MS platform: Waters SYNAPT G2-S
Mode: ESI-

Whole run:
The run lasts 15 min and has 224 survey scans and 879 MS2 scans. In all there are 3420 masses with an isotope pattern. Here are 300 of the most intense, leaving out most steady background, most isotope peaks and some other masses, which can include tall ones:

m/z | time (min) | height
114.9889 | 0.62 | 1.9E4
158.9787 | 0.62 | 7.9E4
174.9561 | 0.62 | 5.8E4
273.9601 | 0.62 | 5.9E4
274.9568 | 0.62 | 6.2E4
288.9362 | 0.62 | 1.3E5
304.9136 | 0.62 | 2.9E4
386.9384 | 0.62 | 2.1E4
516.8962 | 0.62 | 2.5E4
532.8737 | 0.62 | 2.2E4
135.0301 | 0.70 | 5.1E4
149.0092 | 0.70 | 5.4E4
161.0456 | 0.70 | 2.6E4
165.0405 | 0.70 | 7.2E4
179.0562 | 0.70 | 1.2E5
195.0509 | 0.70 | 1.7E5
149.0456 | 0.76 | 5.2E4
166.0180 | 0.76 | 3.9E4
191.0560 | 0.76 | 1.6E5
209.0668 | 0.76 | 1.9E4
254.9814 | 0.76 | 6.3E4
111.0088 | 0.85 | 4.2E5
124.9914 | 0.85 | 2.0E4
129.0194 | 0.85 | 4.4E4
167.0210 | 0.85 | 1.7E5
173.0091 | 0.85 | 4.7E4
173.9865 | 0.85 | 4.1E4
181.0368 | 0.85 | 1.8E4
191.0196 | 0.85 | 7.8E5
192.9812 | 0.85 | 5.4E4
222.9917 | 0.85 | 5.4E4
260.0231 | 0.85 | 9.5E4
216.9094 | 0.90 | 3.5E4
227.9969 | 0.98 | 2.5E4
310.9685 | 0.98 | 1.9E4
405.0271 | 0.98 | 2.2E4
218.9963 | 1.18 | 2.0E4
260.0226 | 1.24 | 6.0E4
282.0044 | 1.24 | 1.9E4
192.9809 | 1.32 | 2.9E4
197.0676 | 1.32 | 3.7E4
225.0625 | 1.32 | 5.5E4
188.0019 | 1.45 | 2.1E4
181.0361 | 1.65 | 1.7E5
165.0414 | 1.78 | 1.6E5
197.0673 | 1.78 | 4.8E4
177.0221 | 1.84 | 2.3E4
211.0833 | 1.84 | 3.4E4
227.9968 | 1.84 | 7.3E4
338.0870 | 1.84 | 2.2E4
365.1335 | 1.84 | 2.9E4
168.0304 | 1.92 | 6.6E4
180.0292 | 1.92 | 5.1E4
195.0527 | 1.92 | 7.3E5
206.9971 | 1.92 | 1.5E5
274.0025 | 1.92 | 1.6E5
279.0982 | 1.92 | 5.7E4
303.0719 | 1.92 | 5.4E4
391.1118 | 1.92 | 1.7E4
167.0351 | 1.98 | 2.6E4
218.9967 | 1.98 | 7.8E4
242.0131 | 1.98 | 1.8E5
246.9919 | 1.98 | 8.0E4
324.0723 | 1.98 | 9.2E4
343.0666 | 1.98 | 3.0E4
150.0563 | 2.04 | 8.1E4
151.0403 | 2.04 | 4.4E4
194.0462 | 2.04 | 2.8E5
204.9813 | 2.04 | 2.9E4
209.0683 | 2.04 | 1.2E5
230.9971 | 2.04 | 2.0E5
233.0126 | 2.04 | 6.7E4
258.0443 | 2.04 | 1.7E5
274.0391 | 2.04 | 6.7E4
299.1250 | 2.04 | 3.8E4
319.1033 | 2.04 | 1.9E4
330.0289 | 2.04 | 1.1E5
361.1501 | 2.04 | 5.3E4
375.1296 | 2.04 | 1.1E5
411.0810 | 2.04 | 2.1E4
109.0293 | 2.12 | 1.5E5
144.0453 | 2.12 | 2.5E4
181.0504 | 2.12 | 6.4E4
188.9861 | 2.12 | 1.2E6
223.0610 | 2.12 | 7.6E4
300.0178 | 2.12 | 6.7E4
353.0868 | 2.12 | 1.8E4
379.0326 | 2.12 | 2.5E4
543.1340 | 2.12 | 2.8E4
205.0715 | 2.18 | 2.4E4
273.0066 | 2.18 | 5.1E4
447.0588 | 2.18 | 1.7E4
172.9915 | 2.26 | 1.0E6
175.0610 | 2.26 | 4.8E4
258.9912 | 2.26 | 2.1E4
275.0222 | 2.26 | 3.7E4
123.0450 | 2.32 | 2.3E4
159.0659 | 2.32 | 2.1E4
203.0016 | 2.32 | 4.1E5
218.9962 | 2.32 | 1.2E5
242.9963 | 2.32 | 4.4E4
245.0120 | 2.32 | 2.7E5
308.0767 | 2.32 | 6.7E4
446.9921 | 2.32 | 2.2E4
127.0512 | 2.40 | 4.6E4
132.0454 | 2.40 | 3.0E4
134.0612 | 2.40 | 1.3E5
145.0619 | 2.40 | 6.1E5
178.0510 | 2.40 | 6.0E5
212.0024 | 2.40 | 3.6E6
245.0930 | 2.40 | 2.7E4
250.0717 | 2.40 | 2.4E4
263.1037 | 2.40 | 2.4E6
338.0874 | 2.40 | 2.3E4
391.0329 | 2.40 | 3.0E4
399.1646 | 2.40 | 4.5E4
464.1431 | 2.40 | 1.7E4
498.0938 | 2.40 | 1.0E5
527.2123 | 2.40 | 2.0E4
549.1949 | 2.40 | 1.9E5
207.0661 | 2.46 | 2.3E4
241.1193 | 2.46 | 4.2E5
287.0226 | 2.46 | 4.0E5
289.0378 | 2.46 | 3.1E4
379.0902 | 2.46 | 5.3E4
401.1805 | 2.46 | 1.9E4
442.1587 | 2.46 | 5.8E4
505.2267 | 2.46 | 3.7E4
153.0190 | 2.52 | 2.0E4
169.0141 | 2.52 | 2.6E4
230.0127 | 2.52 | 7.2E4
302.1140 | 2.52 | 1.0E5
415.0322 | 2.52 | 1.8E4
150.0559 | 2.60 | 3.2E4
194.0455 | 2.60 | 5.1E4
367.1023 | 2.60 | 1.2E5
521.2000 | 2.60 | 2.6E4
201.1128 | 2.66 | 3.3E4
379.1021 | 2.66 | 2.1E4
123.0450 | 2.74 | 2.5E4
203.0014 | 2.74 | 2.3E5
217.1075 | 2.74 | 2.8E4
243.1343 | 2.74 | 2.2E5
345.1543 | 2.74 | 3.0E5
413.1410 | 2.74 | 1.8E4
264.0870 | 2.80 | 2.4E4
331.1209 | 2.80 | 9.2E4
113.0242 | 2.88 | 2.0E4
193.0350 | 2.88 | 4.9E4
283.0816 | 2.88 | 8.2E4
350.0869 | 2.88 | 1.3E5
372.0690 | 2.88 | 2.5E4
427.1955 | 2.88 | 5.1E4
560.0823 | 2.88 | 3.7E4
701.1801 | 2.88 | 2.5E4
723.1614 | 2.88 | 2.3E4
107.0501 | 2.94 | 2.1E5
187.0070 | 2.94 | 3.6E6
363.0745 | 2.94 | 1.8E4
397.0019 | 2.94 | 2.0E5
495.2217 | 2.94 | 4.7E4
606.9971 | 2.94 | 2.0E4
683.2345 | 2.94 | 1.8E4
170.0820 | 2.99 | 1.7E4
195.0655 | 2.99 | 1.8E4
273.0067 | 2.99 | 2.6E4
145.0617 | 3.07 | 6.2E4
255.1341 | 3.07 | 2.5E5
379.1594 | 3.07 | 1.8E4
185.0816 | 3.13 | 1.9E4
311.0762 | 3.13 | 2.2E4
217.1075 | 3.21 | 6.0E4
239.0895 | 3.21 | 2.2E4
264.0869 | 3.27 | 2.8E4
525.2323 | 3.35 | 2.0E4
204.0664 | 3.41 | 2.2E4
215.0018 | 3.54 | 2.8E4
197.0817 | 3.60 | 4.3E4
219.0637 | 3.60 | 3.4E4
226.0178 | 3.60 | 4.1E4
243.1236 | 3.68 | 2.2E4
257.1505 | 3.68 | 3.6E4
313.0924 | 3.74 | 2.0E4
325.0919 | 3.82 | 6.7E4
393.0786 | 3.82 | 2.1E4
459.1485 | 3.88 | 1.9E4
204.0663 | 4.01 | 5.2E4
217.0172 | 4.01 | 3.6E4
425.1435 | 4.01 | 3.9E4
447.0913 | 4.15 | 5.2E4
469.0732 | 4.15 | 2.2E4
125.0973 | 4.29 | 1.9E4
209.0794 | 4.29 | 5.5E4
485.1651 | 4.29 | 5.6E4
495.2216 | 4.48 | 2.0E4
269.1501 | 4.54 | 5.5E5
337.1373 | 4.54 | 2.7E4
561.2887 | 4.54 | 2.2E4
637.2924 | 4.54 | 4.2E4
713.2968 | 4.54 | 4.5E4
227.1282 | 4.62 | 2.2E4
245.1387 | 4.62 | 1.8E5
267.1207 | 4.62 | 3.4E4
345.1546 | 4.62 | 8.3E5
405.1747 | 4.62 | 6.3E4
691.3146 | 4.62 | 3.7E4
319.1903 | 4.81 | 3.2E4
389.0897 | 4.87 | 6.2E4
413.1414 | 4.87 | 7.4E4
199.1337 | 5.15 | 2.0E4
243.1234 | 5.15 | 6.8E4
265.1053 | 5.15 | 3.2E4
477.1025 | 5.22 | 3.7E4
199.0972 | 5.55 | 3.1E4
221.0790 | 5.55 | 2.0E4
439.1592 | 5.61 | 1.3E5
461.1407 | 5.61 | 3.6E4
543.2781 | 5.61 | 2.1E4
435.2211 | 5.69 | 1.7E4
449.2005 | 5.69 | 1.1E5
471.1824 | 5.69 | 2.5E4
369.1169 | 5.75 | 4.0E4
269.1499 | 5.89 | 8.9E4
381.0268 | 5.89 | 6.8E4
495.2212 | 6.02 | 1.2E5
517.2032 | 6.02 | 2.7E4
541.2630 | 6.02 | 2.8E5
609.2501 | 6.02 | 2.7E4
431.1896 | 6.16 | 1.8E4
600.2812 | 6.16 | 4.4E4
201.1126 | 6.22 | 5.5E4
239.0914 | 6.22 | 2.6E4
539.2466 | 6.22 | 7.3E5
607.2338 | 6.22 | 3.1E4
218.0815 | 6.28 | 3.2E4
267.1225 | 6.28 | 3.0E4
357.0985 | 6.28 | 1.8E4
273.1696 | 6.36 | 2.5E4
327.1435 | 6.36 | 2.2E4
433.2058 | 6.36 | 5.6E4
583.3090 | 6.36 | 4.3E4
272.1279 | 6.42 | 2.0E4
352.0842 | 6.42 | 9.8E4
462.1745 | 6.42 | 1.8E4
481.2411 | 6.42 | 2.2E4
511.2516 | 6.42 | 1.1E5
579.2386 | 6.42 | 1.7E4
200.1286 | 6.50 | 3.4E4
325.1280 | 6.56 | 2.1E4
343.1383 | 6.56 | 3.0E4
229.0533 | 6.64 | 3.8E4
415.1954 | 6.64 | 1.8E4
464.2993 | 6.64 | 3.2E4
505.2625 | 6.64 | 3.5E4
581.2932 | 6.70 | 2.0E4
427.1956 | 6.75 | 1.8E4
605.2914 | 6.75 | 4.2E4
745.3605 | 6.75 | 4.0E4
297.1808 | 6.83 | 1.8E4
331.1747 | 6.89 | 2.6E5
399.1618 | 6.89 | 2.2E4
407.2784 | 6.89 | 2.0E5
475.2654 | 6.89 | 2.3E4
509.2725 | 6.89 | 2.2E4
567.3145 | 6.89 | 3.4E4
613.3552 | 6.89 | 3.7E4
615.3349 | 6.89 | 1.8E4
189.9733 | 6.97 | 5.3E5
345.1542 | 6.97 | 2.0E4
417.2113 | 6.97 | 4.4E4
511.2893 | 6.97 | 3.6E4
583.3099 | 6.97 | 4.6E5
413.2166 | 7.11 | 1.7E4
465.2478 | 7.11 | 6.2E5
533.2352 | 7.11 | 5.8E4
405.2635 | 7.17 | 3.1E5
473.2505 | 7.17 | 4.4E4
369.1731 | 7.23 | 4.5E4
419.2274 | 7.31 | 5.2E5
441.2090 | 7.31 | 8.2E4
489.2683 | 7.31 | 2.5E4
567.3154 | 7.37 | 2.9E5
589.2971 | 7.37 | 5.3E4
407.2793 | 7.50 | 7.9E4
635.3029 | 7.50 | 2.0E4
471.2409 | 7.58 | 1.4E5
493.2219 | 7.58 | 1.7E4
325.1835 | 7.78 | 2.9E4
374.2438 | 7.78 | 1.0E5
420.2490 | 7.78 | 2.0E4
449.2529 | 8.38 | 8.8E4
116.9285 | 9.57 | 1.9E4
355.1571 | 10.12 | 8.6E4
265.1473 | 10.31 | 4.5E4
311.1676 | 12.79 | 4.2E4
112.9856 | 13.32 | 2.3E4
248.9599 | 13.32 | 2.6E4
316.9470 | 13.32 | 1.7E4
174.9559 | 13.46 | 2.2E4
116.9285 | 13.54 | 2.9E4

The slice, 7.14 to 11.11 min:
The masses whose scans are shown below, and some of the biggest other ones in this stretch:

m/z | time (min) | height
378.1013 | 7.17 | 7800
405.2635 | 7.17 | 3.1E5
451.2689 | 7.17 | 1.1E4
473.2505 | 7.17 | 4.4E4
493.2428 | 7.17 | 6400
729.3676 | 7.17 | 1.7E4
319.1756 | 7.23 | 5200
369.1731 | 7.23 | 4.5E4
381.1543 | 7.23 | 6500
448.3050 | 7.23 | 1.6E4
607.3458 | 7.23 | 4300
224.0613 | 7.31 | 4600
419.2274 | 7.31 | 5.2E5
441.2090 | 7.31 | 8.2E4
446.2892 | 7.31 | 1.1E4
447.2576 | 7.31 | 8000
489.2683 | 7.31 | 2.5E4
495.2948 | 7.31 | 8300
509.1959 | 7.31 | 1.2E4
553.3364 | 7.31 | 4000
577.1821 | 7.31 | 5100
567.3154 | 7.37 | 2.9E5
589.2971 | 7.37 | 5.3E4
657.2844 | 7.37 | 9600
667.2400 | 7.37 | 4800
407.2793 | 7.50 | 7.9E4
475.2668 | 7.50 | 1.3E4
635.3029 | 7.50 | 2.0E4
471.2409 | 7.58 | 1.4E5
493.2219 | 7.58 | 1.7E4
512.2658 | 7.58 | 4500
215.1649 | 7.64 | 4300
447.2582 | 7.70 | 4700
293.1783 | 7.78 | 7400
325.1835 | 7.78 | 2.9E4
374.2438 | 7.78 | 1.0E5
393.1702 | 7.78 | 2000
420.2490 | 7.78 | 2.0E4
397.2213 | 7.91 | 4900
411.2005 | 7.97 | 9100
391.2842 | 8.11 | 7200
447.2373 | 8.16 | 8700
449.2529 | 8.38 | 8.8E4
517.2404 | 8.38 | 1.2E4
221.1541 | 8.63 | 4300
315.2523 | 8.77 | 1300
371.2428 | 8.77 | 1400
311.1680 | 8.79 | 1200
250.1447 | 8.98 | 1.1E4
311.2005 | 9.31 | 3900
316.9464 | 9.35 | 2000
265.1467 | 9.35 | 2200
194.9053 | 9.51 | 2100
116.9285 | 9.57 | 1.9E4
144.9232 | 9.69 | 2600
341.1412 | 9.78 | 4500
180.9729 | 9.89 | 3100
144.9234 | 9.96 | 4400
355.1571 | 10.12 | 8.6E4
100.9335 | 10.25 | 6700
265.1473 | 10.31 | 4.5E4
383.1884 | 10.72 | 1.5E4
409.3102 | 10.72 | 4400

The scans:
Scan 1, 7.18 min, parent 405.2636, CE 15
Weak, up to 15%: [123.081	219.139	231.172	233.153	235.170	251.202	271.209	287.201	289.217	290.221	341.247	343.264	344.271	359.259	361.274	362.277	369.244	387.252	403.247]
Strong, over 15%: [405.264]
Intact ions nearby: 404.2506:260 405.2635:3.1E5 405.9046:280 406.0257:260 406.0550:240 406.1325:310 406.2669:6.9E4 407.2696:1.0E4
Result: The ion is C24H37O5-. (p = 1.00)

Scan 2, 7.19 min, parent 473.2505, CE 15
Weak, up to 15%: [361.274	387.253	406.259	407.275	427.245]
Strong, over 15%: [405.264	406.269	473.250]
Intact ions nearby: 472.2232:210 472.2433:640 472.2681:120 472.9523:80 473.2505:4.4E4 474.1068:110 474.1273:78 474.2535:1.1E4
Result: Comes out with scan 1, and together they fit one molecule, C24H38O5, as [M-H]- there and [M-H+HCOONa]- here. That would make the ion C25H38NaO7-.

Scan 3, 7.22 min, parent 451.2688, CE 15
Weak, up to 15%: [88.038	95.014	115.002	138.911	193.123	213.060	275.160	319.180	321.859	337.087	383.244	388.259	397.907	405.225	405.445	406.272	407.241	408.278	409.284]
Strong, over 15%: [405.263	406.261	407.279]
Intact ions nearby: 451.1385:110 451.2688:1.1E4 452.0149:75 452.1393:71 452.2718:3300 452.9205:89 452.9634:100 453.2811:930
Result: Elutes with scan 1, and the two masses fit one molecule, C24H38O5, as [M-H]- there and [M+HCOO]- here. The ion is then C25H39O7-.

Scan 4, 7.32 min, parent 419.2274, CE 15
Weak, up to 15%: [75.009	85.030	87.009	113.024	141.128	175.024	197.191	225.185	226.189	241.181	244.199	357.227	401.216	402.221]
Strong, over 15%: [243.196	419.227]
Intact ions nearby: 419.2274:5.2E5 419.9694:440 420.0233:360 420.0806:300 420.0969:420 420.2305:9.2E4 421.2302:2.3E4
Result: Assigned product ions: 401.216 C20H33O8-, 243.196 C14H27O3-, 225.185 C14H25O2-, 197.191 C13H25O-, 113.024 C5H5O3-, 85.030 C4H5O2-. C20H35O9-; most likely C20H36O9 as [M-H]-. No structure assigned. (p = 0.99)

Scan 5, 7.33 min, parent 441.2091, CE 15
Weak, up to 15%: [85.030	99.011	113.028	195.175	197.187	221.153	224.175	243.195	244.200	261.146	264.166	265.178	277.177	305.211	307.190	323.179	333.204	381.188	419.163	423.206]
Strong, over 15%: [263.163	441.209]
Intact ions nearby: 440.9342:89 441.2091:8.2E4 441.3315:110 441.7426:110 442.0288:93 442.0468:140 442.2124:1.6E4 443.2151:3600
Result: Appears at about the same time as scan 4, and the two masses fit one molecule, C20H36O9, as [M-H]- there and [M+Na-2H]- here. The ion is then C20H34NaO9-.

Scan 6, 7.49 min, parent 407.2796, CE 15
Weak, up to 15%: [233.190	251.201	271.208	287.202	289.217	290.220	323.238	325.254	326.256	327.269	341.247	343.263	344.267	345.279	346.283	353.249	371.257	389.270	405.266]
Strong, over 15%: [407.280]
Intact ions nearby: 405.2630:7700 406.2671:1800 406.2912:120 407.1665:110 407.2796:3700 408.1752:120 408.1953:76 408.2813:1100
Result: Assigned product ions: 345.279 C23H37O2-, 343.263 C23H35O2-, 325.254 C23H33O-, 289.217 C19H29O2-. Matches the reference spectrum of cholic acid. Formula C24H40O5, ion [M-H]-, structure CC(CCC(=O)O)C1CCC2C3C(O)CC4CC(O)CCC4(C)C3CC(O)C12C.

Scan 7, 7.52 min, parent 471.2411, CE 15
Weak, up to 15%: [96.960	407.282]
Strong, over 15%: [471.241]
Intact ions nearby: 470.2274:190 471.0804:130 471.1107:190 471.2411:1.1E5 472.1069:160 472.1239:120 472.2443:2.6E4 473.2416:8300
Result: [M-H]- of C24H40O7S; a weak lead is Ursodeoxycholic acid 3-sulfate, CC(CCC(=O)O)C1CCC2C3C(O)CC4CC(OS(=O)(=O)O)CCC4(C)C3CCC12C or something close to it. This scan alone may not settle the call. (p = 0.65).
Possible structures for C24H40O7S [M-H]- (probability):
  Ursodeoxycholic acid 3-sulfate, CC(CCC(=O)O)C1CCC2C3C(O)CC4CC(OS(=O)(=O)O)CCC4(C)C3CCC12C, p=9%
  3-Ketopetromyzonol sulfate, CC(CCCOS(=O)(=O)O)C1CCC2C3C(O)CC4CC(=O)CCC4(C)C3CC(O)C12C, p=8%
  CC(CCCOS(=O)(=O)O)C1CCCC2C1C(O)CC1C2C(O)CC2CC(=O)CCC21C, p=5%
  deoxycholic acid 12-sulfate, CC(CCC(=O)O)C1CCC2C3CCC4CC(O)CCC4(C)C3CC(OS(=O)(=O)O)C12C, p=4%
  none of these, p=74%

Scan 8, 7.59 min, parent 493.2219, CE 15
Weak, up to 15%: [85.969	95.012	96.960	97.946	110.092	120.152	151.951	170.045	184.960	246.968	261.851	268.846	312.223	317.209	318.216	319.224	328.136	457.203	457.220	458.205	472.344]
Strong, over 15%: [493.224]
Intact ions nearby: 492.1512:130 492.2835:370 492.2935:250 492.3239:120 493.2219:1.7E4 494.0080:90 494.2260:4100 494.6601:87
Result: Comes out with scan 7, and the two masses fit one molecule, C24H40O7S, as [M-H]- there and [M+Na-2H]- here. Neutral losses: 2 H2O to 457.203. [M+Na-2H]- of C24H40O7S; a weak lead is Ursodeoxycholic acid 3-sulfate, CC(CCC(=O)O)C1CCC2C3C(O)CC4CC(OS(=O)(=O)O)CCC4(C)C3CCC12C or something close to it. Another ion of the same compound would help confirm this. (p = 0.65)

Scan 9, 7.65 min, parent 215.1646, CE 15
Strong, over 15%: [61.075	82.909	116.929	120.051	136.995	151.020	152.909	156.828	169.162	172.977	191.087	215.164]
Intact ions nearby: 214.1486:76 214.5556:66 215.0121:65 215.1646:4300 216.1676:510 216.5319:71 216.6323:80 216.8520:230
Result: Tentative composition C12H23O3-. Much of the strong signal is not assigned to this ion.

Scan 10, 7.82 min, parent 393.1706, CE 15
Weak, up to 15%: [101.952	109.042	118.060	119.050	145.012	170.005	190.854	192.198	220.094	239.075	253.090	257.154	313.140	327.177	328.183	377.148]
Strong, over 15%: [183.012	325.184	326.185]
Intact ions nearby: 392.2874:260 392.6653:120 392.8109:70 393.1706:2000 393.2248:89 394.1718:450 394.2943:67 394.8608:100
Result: C19H30NaO5S-; most likely C18H30O3S as [M-H+HCOONa]-. No structure assigned. (p = 0.93) Class: Benzene and substituted derivatives. Another ion of the same compound would help confirm this.

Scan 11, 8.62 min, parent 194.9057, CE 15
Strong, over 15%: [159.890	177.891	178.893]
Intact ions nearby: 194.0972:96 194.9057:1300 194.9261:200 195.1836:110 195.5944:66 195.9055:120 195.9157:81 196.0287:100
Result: Likely inorganic or metal-containing ion. This scan alone may not settle the call. (p = 0.78)

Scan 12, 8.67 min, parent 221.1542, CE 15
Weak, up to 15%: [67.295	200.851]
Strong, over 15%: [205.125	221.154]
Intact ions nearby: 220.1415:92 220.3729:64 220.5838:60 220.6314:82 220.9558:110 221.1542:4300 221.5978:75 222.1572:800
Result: Tentative composition C14H21O2-. This scan alone may not settle the call.

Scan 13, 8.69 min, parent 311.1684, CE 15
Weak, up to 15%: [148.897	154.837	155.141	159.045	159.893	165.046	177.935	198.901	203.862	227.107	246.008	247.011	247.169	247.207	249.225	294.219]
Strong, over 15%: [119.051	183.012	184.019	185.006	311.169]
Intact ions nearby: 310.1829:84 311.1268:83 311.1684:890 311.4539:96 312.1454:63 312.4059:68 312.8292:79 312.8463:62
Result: C17H27O3S-; most likely C17H28O3S as [M-H]-. No structure assigned. (p = 0.76) Class: Benzene and substituted derivatives. This scan alone may not settle the call. The spectrum may be mixed.
Possible structures for C17H28O3S [M-H]- (probability):
  4-undecylbenzenesulfonic acid, CCCCCCCCCCCc1ccc(S(=O)(=O)O)cc1, p=33%
  4-undecan-3-ylbenzenesulfonic acid, CCCCCCCCC(CC)c1ccc(S(=O)(=O)O)cc1, p=3%
  none of these, p=64%

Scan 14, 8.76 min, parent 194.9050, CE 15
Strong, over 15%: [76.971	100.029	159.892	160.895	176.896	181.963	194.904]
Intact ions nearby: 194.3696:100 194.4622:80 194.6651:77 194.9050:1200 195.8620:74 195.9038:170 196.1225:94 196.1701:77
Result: Likely inorganic or metal-containing ion. This scan alone may not settle the call. (p = 0.78) The spectrum may be mixed.

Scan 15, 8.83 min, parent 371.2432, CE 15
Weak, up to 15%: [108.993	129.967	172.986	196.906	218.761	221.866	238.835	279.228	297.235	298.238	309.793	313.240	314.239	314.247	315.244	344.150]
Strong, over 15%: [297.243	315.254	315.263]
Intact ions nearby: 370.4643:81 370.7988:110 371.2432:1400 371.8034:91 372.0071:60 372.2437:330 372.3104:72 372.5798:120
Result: Neutral losses: C2H2O3 to 297.243. The ion is C20H35O6-. This scan alone may not settle the call. (p = 0.96)

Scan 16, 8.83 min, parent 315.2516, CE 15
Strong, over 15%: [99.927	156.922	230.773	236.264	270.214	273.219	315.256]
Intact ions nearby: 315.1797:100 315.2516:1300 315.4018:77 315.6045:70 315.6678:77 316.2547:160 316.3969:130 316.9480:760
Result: Tentative composition C18H35O4-. This scan alone may not settle the call. Much of the strong signal is not assigned to this ion.

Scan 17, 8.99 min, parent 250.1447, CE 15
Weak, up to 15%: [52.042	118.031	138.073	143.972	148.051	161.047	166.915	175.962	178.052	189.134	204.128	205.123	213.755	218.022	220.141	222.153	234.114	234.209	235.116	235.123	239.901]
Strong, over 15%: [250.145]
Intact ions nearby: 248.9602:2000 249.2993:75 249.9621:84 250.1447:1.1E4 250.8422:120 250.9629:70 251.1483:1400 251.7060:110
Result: Neutral losses: CH3NO to 205.123. Assigned ions: 234.114 C13H16NO3-, 205.123 C13H17O2-, 178.052 C9H8NO3-, 118.031 C7H4NO-. [M-H]- of C14H21NO3; best candidate, uncertain: 2,6-Di-tert-butyl-4-nitrophenol, CC(C)(C)c1cc([N+](=O)[O-])cc(C(C)(C)C)c1O. (p = 0.57).
Possible structures for C14H21NO3 [M-H]- (probability):
  2,6-Di-tert-butyl-4-nitrophenol, CC(C)(C)c1cc([N+](=O)[O-])cc(C(C)(C)C)c1O, p=57%
  2,4-di-tert-butyl-6-nitrophenol, CC(C)(C)c1cc([N+](=O)[O-])c(O)c(C(C)(C)C)c1, p=11%
  2,4-ditert-butyl-5-nitrophenol, CC(C)(C)c1cc(C(C)(C)C)c([N+](=O)[O-])cc1O, p=11%
  2,3-ditert-butyl-5-nitrophenol, CC(C)(C)c1cc([N+](=O)[O-])cc(O)c1C(C)(C)C, p=5%
  none of these, p=16%

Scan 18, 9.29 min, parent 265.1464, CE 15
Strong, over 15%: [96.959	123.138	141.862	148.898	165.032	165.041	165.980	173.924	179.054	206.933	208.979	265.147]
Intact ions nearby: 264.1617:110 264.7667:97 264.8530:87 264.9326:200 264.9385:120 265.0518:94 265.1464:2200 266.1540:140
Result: Tentative composition C12H25O4S-. This scan alone may not settle the call.

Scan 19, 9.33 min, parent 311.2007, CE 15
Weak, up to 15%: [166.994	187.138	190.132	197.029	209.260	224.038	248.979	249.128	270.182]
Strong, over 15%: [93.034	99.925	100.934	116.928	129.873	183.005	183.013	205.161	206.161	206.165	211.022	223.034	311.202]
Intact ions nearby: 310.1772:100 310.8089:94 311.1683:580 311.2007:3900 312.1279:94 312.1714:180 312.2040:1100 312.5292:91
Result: Assigned ions: 205.161 C14H21O-, 93.034 C6H5O-. Tentative composition C21H27O2-. Much of the strong signal is not assigned to this ion.

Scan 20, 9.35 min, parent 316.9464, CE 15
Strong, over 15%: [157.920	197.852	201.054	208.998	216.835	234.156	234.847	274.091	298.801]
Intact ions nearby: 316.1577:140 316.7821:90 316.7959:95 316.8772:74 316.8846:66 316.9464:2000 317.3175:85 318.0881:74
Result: Likely inorganic or metal-containing ion. This scan alone may not settle the call. (p = 0.78)

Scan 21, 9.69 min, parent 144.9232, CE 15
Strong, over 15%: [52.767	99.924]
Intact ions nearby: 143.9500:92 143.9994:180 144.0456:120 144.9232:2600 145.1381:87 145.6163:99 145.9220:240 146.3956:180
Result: Likely metal adduct ion. This scan alone may not settle the call. (p = 0.72)

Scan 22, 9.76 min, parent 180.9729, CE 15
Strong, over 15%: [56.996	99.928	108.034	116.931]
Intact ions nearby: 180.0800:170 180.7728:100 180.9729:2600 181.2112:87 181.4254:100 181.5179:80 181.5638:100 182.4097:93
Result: Tentative composition C3HF3NaO4-. Another ion of the same compound would help confirm this. Much of the strong signal is not assigned to this ion.

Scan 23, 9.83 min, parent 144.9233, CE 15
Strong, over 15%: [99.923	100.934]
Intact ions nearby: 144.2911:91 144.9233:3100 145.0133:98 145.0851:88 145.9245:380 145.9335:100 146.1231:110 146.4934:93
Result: Likely inorganic or metal-containing ion. This scan alone may not settle the call. (p = 0.78)

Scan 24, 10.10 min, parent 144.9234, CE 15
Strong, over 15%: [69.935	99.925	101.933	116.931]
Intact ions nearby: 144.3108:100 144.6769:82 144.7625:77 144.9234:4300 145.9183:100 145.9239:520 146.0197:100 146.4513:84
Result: Likely inorganic or metal-containing ion. This scan alone may not settle the call. (p = 0.78)

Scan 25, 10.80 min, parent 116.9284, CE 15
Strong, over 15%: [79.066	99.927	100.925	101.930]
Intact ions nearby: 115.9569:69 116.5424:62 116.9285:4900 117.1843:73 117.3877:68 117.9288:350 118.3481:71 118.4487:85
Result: Likely inorganic or metal-containing ion. This scan alone may not settle the call. (p = 0.78)

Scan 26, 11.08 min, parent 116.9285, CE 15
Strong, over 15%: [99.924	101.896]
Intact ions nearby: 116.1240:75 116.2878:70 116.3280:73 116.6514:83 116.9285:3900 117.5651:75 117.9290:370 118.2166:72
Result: Likely inorganic or metal-containing ion. This scan alone may not settle the call. (p = 0.78)

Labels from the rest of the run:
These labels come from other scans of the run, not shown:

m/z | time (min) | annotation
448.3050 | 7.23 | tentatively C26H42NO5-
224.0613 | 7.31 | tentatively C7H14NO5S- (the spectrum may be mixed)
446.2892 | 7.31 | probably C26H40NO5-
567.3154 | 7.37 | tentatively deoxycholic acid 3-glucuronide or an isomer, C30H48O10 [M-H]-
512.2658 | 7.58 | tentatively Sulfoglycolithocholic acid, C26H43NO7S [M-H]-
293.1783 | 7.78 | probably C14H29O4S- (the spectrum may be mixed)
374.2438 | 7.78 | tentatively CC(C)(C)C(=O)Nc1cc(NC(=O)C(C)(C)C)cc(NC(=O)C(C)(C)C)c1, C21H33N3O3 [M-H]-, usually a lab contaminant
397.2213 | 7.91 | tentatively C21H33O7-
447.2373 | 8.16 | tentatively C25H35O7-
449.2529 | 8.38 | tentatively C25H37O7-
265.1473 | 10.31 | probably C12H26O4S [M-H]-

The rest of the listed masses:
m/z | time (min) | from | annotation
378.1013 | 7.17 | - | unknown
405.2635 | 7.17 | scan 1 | C24H37O5-, which with 451.2689 and 473.2505 fits [M-H]- of C24H38O5
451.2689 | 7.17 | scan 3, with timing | probably [M+HCOO]- of the molecule that gives 405.2635 (C24H38O5)
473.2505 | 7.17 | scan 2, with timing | probably [M-H+HCOONa]- of the molecule that gives 405.2635 (C24H38O5)
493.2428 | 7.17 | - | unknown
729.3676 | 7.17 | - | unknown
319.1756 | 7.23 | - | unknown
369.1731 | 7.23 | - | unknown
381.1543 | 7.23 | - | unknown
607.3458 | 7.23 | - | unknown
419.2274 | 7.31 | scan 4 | probably C20H36O9 [M-H]-
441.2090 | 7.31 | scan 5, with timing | probably [M+Na-2H]- of the molecule that gives 419.2274 (C20H36O9)
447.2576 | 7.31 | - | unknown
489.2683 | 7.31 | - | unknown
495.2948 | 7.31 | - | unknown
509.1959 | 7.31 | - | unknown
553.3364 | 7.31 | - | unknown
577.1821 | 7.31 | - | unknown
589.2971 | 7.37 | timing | probably [M+Na-2H]- of the molecule that gives 567.3154 (tentatively deoxycholic acid 3-glucuronide or an isomer)
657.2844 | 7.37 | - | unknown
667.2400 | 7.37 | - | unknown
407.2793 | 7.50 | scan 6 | putatively cholic acid, C24H40O5 [M-H]-
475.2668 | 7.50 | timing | probably [M-H+HCOONa]- of the molecule that gives 407.2793 (putatively cholic acid)
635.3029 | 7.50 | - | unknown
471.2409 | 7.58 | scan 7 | tentatively Ursodeoxycholic acid 3-sulfate or an isomer, C24H40O7S [M-H]-
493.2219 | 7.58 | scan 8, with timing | probably [M+Na-2H]- of the molecule that gives 471.2409 (tentatively Ursodeoxycholic acid 3-sulfate or an isomer)
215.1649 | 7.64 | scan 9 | tentatively C12H23O3- (the spectrum may be mixed)
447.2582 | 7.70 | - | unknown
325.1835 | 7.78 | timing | probably [M-H]- of the molecule that gives 393.1702 (C18H30O3S)
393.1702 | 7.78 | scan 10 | probably C18H30O3S [M-H+HCOONa]-
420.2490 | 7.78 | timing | probably [M+HCOO]- of the molecule that gives 374.2438 (C21H33N3O3), usually a lab contaminant
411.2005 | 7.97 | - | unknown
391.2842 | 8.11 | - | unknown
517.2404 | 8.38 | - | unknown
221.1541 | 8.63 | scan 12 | tentatively C14H21O2-
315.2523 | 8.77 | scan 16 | tentatively C18H35O4- (the spectrum may be mixed)
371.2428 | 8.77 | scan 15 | probably C20H35O6-
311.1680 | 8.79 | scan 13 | probably C17H28O3S [M-H]- (the spectrum may be mixed)
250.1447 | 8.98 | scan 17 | tentatively 2,6-Di-tert-butyl-4-nitrophenol, C14H21NO3 [M-H]-, usually a lab contaminant
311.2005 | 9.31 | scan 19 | tentatively C21H27O2- (the spectrum may be mixed)
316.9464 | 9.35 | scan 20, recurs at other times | probably an inorganic or metal-containing ion (perhaps background, or a peak's tail)
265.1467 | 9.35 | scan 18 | tentatively C12H25O4S-
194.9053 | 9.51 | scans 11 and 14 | probably an inorganic or metal-containing ion
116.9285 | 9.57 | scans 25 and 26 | probably an inorganic or metal-containing ion
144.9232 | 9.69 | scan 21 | probably a metal adduct ion
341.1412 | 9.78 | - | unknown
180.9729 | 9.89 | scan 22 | tentatively C3HF3NaO4- (the spectrum may be mixed)
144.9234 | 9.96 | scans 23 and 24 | probably an inorganic or metal-containing ion
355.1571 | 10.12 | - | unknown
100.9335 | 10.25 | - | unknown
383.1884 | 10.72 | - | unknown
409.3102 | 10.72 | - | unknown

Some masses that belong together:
- At 7.17 min, 3 masses probably come from one molecule, C24H38O5: 405.2635 [M-H]-, 451.2689 [M+HCOO]- and 473.2505 [M-H+HCOONa]-.
- At 7.31 min, 2 masses probably come from one molecule, C20H36O9: 419.2274 [M-H]- and 441.2090 [M+Na-2H]-.
- At 7.37 min, 2 masses probably come from one molecule, tentatively deoxycholic acid 3-glucuronide or an isomer (C30H48O10): 567.3154 [M-H]- and 589.2971 [M+Na-2H]-.
- At 7.50 min, 2 masses probably come from one molecule, putatively cholic acid (C24H40O5): 407.2793 [M-H]- and 475.2668 [M-H+HCOONa]-.
- At 7.58 min, 2 masses probably come from one molecule, tentatively Ursodeoxycholic acid 3-sulfate or an isomer (C24H40O7S): 471.2409 [M-H]- and 493.2219 [M+Na-2H]-.
- At 7.78 min, 2 masses probably come from one molecule, tentatively CC(C)(C)C(=O)Nc1cc(NC(=O)C(C)(C)C)cc(NC(=O)C(C)(C)C)c1 (C21H33N3O3), usually a lab contaminant: 374.2438 [M-H]- and 420.2490 [M+HCOO]-.
- At 7.78 min, 2 masses probably come from one molecule, C18H30O3S: 393.1702 [M-H+HCOONa]- and 325.1835 [M-H]-.